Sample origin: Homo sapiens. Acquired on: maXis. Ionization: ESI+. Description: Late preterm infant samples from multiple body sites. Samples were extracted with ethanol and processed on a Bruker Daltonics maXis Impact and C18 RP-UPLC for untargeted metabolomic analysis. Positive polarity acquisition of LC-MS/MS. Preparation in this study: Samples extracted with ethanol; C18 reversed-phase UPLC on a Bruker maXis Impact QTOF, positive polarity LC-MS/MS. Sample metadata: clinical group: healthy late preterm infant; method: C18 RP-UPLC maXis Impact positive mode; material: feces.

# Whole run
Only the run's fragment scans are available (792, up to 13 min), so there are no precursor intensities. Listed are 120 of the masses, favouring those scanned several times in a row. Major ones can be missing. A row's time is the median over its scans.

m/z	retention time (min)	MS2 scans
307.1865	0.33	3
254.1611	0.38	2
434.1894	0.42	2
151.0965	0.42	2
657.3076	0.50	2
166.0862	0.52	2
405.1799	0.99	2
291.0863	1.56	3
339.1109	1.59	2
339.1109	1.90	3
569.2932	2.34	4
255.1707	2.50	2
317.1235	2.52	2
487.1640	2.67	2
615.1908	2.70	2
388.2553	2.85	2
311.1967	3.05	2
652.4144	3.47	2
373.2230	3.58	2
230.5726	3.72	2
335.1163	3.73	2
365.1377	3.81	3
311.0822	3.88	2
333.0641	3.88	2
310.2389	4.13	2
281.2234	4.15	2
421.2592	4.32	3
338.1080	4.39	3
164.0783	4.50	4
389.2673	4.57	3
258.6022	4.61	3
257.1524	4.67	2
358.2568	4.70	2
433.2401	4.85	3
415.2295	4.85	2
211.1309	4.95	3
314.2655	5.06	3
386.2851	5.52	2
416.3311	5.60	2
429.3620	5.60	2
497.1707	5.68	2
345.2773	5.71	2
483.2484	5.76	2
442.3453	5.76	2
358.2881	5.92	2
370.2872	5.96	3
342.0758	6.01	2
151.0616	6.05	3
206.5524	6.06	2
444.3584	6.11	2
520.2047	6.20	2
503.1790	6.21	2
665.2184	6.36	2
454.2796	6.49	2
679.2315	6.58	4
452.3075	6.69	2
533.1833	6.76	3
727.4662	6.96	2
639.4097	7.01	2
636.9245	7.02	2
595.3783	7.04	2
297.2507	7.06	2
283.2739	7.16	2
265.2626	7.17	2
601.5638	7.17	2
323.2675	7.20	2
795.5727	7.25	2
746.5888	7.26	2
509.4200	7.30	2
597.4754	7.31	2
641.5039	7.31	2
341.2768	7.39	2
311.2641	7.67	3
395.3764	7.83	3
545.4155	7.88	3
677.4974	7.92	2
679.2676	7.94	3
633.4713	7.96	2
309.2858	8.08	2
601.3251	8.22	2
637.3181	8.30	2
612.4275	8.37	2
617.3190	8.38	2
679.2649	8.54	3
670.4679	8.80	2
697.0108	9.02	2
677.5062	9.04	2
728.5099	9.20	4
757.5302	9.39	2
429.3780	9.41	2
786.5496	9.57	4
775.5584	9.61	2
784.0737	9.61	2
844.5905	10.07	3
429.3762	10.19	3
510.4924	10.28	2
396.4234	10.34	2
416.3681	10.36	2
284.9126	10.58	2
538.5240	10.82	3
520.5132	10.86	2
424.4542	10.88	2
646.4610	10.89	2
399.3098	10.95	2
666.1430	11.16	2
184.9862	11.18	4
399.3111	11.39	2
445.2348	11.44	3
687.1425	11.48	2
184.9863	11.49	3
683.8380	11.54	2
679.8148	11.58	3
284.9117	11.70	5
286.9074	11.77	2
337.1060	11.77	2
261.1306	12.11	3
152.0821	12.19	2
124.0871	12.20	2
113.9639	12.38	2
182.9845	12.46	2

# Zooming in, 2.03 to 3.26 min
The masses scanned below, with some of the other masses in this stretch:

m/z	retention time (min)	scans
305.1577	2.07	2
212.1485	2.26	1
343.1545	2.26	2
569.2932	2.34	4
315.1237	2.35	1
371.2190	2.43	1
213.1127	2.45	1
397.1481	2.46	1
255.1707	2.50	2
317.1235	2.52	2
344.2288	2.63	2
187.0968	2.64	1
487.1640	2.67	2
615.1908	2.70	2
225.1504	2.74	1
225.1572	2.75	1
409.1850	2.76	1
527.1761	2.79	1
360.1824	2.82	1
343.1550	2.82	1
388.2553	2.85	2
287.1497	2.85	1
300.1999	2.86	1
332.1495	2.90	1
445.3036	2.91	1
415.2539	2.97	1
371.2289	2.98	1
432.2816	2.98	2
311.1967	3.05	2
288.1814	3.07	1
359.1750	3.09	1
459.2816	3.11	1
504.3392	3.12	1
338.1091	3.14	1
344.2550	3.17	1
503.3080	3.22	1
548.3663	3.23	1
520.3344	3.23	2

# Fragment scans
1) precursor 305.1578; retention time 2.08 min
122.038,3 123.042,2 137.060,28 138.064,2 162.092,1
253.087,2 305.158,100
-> Likely Hexaethylene glycol, OCCOCCOCCOCCOCCOCCO (C12H26O7, [M+Na]+). Another ion of the same compound would help confirm this. (p = 0.78).
Annotated peaks:
305.158: C12H26NaO7+ (precursor)
137.060: C8H9O2+

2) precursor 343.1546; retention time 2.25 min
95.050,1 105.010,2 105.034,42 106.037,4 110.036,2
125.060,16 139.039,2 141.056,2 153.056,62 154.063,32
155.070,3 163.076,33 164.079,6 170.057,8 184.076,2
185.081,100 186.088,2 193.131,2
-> [M+H]+ of C20H22O5; probably Di(propylene glycol) dibenzoate, CC(COCC(C)OC(=O)c1ccccc1)OC(=O)c1ccccc1 or a near isomer. (p = 0.86). Class: Benzene and substituted derivatives.
Annotated peaks:
185.081: C9H13O4+
163.076: C10H11O2+
153.056: C8H9O3+
125.060: C7H9O2+
105.034: C7H5O+
Candidates for C20H22O5 [M+H]+, with the chance of each:
Di(propylene glycol) dibenzoate, CC(COCC(C)OC(=O)c1ccccc1)OC(=O)c1ccccc1 0.39
2-(2-benzoyloxypropoxy)propyl benzoate, CC(COC(=O)c1ccccc1)OCC(C)OC(=O)c1ccccc1 0.17
3-(3-benzoyloxypropoxy)propyl benzoate, O=C(OCCCOCCCOC(=O)c1ccccc1)c1ccccc1 0.09
2-(1-benzoyloxypropan-2-yloxy)propyl benzoate, CC(COC(=O)c1ccccc1)OC(C)COC(=O)c1ccccc1 0.04
something else 0.31

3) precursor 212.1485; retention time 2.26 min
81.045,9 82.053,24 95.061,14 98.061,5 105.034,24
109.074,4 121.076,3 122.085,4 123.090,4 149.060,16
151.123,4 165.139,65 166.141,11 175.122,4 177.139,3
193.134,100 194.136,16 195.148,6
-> Ion C11H19N2O2+, likely [M+H]+ of C11H18N2O2; structure open. What was isolated is the M+1 isotope of that ion. (p = 0.84)

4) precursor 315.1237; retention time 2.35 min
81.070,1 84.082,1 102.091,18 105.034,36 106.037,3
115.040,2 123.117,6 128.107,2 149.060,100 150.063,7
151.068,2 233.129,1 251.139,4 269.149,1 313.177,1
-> Tentatively Diethylene glycol dibenzoate, O=C(OCCOCCOC(=O)c1ccccc1)c1ccccc1 (C18H18O5, [M+H]+). (p = 0.55).
Annotated peaks:
149.060: C9H9O2+
105.034: C7H5O+
Candidates for C18H18O5 [M+H]+, with the chance of each:
Diethylene glycol dibenzoate, O=C(OCCOCCOC(=O)c1ccccc1)c1ccccc1 0.55
something else 0.45

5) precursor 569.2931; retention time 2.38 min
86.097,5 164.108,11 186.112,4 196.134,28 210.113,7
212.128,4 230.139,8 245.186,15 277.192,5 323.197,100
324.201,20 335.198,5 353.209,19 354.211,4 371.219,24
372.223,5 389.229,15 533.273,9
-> Mass differences fit C6H12O6 to 389.229, C12H20O10 to 245.186. Tentative formulas, best first: C24H45N2O13+, score 0.18. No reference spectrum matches.

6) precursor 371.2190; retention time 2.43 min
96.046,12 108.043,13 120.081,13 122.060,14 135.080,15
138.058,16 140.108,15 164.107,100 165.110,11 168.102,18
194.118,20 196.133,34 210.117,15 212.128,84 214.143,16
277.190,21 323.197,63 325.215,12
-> Best ion formula, uncertain: C18H31N2O6+. (p = 0.59).
Annotated peaks:
325.215: C17H29N2O4+ (loss of CH2O2)
323.197: C17H27N2O4+ (loss of CH4O2)
277.190: C16H25N2O2+ (loss of C2H6O4)
214.143: C11H20NO3+
212.128: C11H18NO3+
196.133: C11H18NO2+
194.118: C11H16NO2+
168.102: C9H14NO2+
164.107: C10H14NO+
140.108: C8H14NO+
135.080: C9H11O+
122.060: C7H8NO+
120.081: C8H10N+
96.046: C5H6NO+

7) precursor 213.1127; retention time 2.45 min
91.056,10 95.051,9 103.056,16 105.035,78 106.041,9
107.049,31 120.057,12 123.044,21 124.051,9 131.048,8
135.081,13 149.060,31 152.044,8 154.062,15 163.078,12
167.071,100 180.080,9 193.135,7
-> Ion C11H17O4+, likely [M+H]+ of C11H16O4; structure open. (p = 0.82).
Annotated peaks:
167.071: C9H11O3+ (loss of C2H6O)
149.060: C9H9O2+
135.081: C9H11O+ (loss of C2H6O3)
131.048: C9H7O+
123.044: C7H7O2+ (loss of C4H10O2)
107.049: C7H7O+
105.035: C7H5O+
103.056: C8H7+
95.051: C6H7O+
Candidates for C11H16O4 [M+H]+, with the chance of each:
4-(3-hydroxypropyl)-2,6-dimethoxyphenol, COc1cc(CCCO)cc(OC)c1O 0.10
2-[2-hydroxyethoxy(phenyl)methoxy]ethanol, OCCOC(OCCO)c1ccccc1 0.04
something else 0.86

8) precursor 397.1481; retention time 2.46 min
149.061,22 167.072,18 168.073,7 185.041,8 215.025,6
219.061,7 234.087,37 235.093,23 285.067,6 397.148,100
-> Ion C17H26NaO9+, likely [M+Na]+ of C17H26O9; structure open. (p = 0.98).
Annotated peaks:
397.148: C17H26NaO9+ (precursor)
235.093: C11H16NaO4+
219.061: C10H12NaO4+
167.072: C9H11O3+
149.061: C9H9O2+
Candidates for C17H26O9 [M+Na]+, with the chance of each:
Dihydrosyringin, COc1cc(CCCO)cc(OC)c1OC1OC(CO)C(O)C(O)C1O 0.33
something else 0.67

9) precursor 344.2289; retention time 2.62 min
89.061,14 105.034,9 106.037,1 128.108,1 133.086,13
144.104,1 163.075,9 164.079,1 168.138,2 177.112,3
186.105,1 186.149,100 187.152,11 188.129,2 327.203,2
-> Best ion formula, uncertain: C14H34NO8+. (p = 0.76). Class: Organooxygen compounds.
Annotated peaks:
186.149: C10H20NO2+
163.075: C10H11O2+
133.086: C6H13O3+
105.034: C7H5O+
89.061: C4H9O2+

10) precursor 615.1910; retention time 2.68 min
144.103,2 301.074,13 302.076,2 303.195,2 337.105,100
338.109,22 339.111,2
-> Formula: undetermined. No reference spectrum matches.

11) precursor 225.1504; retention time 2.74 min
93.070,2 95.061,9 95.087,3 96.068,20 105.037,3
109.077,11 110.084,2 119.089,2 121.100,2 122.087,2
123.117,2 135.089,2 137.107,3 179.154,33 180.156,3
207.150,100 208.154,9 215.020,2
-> Formula: undetermined. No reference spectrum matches.

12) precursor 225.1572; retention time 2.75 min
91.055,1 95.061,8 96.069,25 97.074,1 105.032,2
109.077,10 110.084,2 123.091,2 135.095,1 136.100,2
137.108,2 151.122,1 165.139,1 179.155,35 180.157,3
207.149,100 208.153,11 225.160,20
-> Tentatively 8-(1-methylimidazol-2-yl)octanoic acid, Cn1ccnc1CCCCCCCC(=O)O (C12H20N2O2, [M+H]+). (p = 0.50). Class: Fatty Acyls.
Annotated peaks:
225.160: C12H21N2O2+ (precursor)
207.149: C12H19N2O+ (loss of H2O)
179.155: C11H19N2+ (loss of CH2O2)
109.077: C6H9N2+
95.061: C5H7N2+
Candidates for C12H20N2O2 [M+H]+, with the chance of each:
8-(1-methylimidazol-2-yl)octanoic acid, Cn1ccnc1CCCCCCCC(=O)O 0.50
something else 0.50

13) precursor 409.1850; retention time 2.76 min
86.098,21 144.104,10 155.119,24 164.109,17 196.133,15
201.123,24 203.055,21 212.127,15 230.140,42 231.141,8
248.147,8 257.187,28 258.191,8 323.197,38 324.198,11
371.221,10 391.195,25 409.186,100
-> Small ions: 86.098 C5H12N+. Possible markers: 86.098 (leucine or isoleucine immonium). Formula: undetermined. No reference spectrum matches.

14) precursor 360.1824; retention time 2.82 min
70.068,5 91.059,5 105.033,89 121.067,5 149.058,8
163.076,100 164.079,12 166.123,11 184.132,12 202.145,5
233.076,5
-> Tentatively Di(propylene glycol) dibenzoate, CC(COCC(C)OC(=O)c1ccccc1)OC(=O)c1ccccc1 (C20H22O5, [M+NH4]+). (p = 0.61). Class: Benzene and substituted derivatives.
Annotated peaks:
202.145: C10H20NO3+
184.132: C10H18NO2+
166.123: C10H16NO+
163.076: C10H11O2+
105.033: C7H5O+
Candidates for C20H22O5 [M+NH4]+, with the chance of each:
Di(propylene glycol) dibenzoate, CC(COCC(C)OC(=O)c1ccccc1)OC(=O)c1ccccc1 0.61
2-(2-benzoyloxypropoxy)propyl benzoate, CC(COC(=O)c1ccccc1)OCC(C)OC(=O)c1ccccc1 0.14
2-(1-benzoyloxypropan-2-yloxy)propyl benzoate, CC(COC(=O)c1ccccc1)OC(C)COC(=O)c1ccccc1 0.06
3-(3-benzoyloxypropoxy)propyl benzoate, O=C(OCCCOCCCOC(=O)c1ccccc1)c1ccccc1 0.04
something else 0.15

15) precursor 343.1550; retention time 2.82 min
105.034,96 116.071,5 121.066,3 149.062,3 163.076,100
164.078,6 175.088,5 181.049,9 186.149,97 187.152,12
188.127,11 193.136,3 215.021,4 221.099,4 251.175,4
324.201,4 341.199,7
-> [M+H]+ of C20H22O5; a weak lead is Di(propylene glycol) dibenzoate, CC(COCC(C)OC(=O)c1ccccc1)OC(=O)c1ccccc1 or something close to it. (p = 0.54).
Annotated peaks:
181.049: C9H9O4+
163.076: C10H11O2+
105.034: C7H5O+
Candidates for C20H22O5 [M+H]+, with the chance of each:
Di(propylene glycol) dibenzoate, CC(COCC(C)OC(=O)c1ccccc1)OC(=O)c1ccccc1 0.31
2-(2-benzoyloxypropoxy)propyl benzoate, CC(COC(=O)c1ccccc1)OCC(C)OC(=O)c1ccccc1 0.19
3-(3-benzoyloxypropoxy)propyl benzoate, O=C(OCCCOCCCOC(=O)c1ccccc1)c1ccccc1 0.09
something else 0.41

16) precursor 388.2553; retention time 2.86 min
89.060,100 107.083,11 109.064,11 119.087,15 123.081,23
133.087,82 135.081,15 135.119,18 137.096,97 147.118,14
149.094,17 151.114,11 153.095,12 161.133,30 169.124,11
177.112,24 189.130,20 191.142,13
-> Tentatively Octaethylene glycol, OCCOCCOCCOCCOCCOCCOCCOCCO (C16H34O9, [M+NH4]+). (p = 0.53).
Annotated peaks:
191.142: C13H19O+
189.130: C13H17O+
177.112: C8H17O4+
169.124: C10H17O2+
161.133: C12H17+
151.114: C10H15O+
147.118: C11H15+
137.096: C9H13O+
135.119: C10H15+
135.081: C9H11O+
133.087: C6H13O3+
123.081: C8H11O+
119.087: C9H11+
109.064: C7H9O+
89.060: C4H9O2+
Candidates for C16H34O9 [M+NH4]+, with the chance of each:
Octaethylene glycol, OCCOCCOCCOCCOCCOCCOCCOCCO 0.53
something else 0.47

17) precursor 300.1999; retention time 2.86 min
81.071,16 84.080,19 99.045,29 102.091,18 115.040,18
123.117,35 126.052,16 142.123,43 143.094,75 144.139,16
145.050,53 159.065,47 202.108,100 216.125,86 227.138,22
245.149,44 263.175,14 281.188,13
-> Small ions: 84.080 C5H10N+, 81.071 C6H9+. Possible markers: 84.080 (lysine or pipecolate immonium). Formula: undetermined. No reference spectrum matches.

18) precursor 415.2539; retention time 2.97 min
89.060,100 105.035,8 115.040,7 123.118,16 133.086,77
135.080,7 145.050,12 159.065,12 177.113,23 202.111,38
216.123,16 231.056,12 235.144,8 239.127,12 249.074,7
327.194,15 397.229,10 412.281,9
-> Likely Nonaethylene glycol, OCCOCCOCCOCCOCCOCCOCCOCCOCCO (C18H38O10, [M+H]+). (p = 0.76). Class: Organooxygen compounds.
Annotated peaks:
177.113: C8H17O4+ from *CCOCCOCCOCCO
159.065: C7H11O4+
145.050: C6H9O4+
135.080: C9H11O+
133.086: C6H13O3+ from *CCOCCOCCO
123.118: C9H15+
115.040: C5H7O3+
105.035: C7H5O+
89.060: C4H9O2+ from *CCOCCO
Candidates for C18H38O10 [M+H]+, with the chance of each:
Nonaethylene glycol, OCCOCCOCCOCCOCCOCCOCCOCCOCCO 0.76
something else 0.24

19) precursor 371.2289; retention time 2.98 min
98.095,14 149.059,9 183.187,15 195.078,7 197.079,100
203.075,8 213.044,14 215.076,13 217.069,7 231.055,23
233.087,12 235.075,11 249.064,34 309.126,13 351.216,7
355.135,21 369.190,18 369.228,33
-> Best ion formula, uncertain: C16H35O9+. This scan alone may not settle the call. Some main peaks are unassigned, so the spectrum may be mixed.

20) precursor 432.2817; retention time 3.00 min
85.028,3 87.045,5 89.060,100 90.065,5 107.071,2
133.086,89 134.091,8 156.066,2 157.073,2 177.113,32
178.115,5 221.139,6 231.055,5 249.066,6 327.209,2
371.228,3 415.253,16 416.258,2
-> Comes out with scan 18, and the two masses fit one molecule, C18H38O10, as [M+H]+ there and [M+NH4]+ here. Likely Nonaethylene glycol, OCCOCCOCCOCCOCCOCCOCCOCCOCCO (C18H38O10, [M+NH4]+). (p = 0.86). Class: Organooxygen compounds.
Annotated peaks:
415.253: C18H39O10+ (loss of NH3)
221.139: C10H21O5+ from *CCOCCOCCOCCOCCO
177.113: C8H17O4+ from *CCOCCOCCOCCO
133.086: C6H13O3+ from *CCOCCOCCO
89.060: C4H9O2+ from *CCOCCO
87.045: C4H7O2+
Candidates for C18H38O10 [M+NH4]+, with the chance of each:
Nonaethylene glycol, OCCOCCOCCOCCOCCOCCOCCOCCOCCO 0.86
something else 0.14

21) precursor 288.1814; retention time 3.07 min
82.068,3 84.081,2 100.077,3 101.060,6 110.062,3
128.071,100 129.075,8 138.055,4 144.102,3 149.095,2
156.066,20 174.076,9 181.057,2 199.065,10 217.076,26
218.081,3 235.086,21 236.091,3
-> Ion C14H26NO5+, likely [M+H]+ of C14H25NO5; structure open. (p = 0.76).
Annotated peaks:
174.076: C7H12NO4+
156.066: C7H10NO3+
128.071: C6H10NO2+
101.060: C5H9O2+
Candidates for C14H25NO5 [M+H]+, with the chance of each:
CC(C)(C)OC(=O)N1CCCC(C(=O)OCCCO)C1 (in silico) 0.09
COCCOC(=O)C1CCCN(C(=O)OC(C)(C)C)C1 (in silico) 0.05
something else 0.86

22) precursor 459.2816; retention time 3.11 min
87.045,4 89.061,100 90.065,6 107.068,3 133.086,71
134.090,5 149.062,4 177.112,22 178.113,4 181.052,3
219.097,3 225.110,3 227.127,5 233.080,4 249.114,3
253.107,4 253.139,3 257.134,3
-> Likely decaethylene glycol, OCCOCCOCCOCCOCCOCCOCCOCCOCCOCCO (C20H42O11, [M+H]+). (p = 0.89). Class: Organooxygen compounds.
Annotated peaks:
233.080: C13H13O4+
227.127: C12H19O4+
177.112: C8H17O4+ from *CCOCCOCCOCCO
149.062: C9H9O2+
133.086: C6H13O3+ from *CCOCCOCCO
89.061: C4H9O2+ from *CCOCCO
Candidates for C20H42O11 [M+H]+, with the chance of each:
decaethylene glycol, OCCOCCOCCOCCOCCOCCOCCOCCOCCOCCO 0.89
something else 0.11

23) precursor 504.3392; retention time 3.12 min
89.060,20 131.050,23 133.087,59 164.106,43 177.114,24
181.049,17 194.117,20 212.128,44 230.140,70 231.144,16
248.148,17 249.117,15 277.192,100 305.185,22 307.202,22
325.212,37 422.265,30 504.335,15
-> Ion formula C22H50NO11+; adduct and structure open. (p = 0.95). Class: Organooxygen compounds. This scan alone may not settle the call.
Annotated peaks:
504.335: C22H50NO11+ (precursor)
248.148: C11H22NO5+
230.140: C11H20NO4+
212.128: C11H18NO3+
194.117: C11H16NO2+
181.049: C9H9O4+
177.114: C8H17O4+
164.106: C10H14NO+
133.087: C6H13O3+
131.050: C9H7O+
89.060: C4H9O2+

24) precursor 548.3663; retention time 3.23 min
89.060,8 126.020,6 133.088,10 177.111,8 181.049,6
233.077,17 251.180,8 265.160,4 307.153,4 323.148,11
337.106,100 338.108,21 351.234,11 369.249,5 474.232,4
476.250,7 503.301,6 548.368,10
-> Best ion formula, uncertain: C24H54NO12+. This scan alone may not settle the call. Some main peaks are unassigned, so the spectrum may be mixed.

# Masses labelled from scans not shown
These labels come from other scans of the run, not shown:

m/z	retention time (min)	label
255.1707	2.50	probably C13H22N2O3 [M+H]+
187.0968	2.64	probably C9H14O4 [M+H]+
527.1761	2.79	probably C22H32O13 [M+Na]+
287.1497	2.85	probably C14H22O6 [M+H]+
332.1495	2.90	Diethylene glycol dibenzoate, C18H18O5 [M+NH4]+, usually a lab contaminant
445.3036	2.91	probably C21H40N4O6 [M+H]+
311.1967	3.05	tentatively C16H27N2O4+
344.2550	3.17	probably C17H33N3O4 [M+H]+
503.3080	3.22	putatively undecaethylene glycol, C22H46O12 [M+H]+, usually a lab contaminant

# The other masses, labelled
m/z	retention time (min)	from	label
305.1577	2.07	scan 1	likely Hexaethylene glycol, C12H26O7 [M+Na]+, usually a lab contaminant
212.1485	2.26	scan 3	perhaps an isotope peak of C11H19N2O2+
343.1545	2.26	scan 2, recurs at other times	likely Di(propylene glycol) dibenzoate or an isomer, C20H22O5 [M+H]+, usually a lab contaminant (perhaps background, or a peak's tail)
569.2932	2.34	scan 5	unknown
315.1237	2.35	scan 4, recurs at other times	tentatively Diethylene glycol dibenzoate, C18H18O5 [M+H]+, usually a lab contaminant (perhaps background, or a peak's tail)
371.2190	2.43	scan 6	tentatively C18H31N2O6+
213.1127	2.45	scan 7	probably C11H16O4 [M+H]+
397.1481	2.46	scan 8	probably C17H26O9 [M+Na]+
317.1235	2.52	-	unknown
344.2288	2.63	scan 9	tentatively C14H34NO8+
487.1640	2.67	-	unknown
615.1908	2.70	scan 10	unknown
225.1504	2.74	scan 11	unknown
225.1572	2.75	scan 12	tentatively 8-(1-methylimidazol-2-yl)octanoic acid, C12H20N2O2 [M+H]+
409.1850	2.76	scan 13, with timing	probably [M+K]+ of the molecule that gives 388.2553 (tentatively Octaethylene glycol), usually a lab contaminant
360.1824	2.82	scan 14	tentatively Di(propylene glycol) dibenzoate, C20H22O5 [M+NH4]+, usually a lab contaminant
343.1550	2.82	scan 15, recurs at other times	tentatively Di(propylene glycol) dibenzoate or an isomer, C20H22O5 [M+H]+, usually a lab contaminant (perhaps background, or a peak's tail)
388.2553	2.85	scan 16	tentatively Octaethylene glycol, C16H34O9 [M+NH4]+, usually a lab contaminant
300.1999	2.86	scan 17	unknown
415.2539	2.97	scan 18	likely Nonaethylene glycol, C18H38O10 [M+H]+, usually a lab contaminant
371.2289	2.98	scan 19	tentatively C16H35O9+ (the spectrum may be mixed), in a PEG-type series, so probably a contaminant
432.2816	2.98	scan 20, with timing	probably [M+NH4]+ of the molecule that gives 415.2539 (likely Nonaethylene glycol), usually a lab contaminant
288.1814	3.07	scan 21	probably C14H25NO5 [M+H]+
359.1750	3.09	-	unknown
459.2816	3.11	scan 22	likely decaethylene glycol, C20H42O11 [M+H]+, usually a lab contaminant
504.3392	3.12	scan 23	probably C22H50NO11+
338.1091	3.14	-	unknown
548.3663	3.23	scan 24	tentatively C24H54NO12+ (the spectrum may be mixed)
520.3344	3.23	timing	probably [M+NH4]+ of the molecule that gives 503.3080 (putatively undecaethylene glycol), usually a lab contaminant

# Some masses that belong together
- At 2.85 min, 2 masses probably come from one molecule, tentatively Octaethylene glycol (C16H34O9), usually a lab contaminant: 388.2553 [M+NH4]+ and 409.1850 [M+K]+.
- At 2.97 min, 2 masses probably come from one molecule, likely Nonaethylene glycol (C18H38O10), usually a lab contaminant: 415.2539 [M+H]+ and 432.2816 [M+NH4]+.
- At 3.22 min, 2 masses probably come from one molecule, putatively undecaethylene glycol (C22H46O12), usually a lab contaminant: 503.3080 [M+H]+ and 520.3344 [M+NH4]+.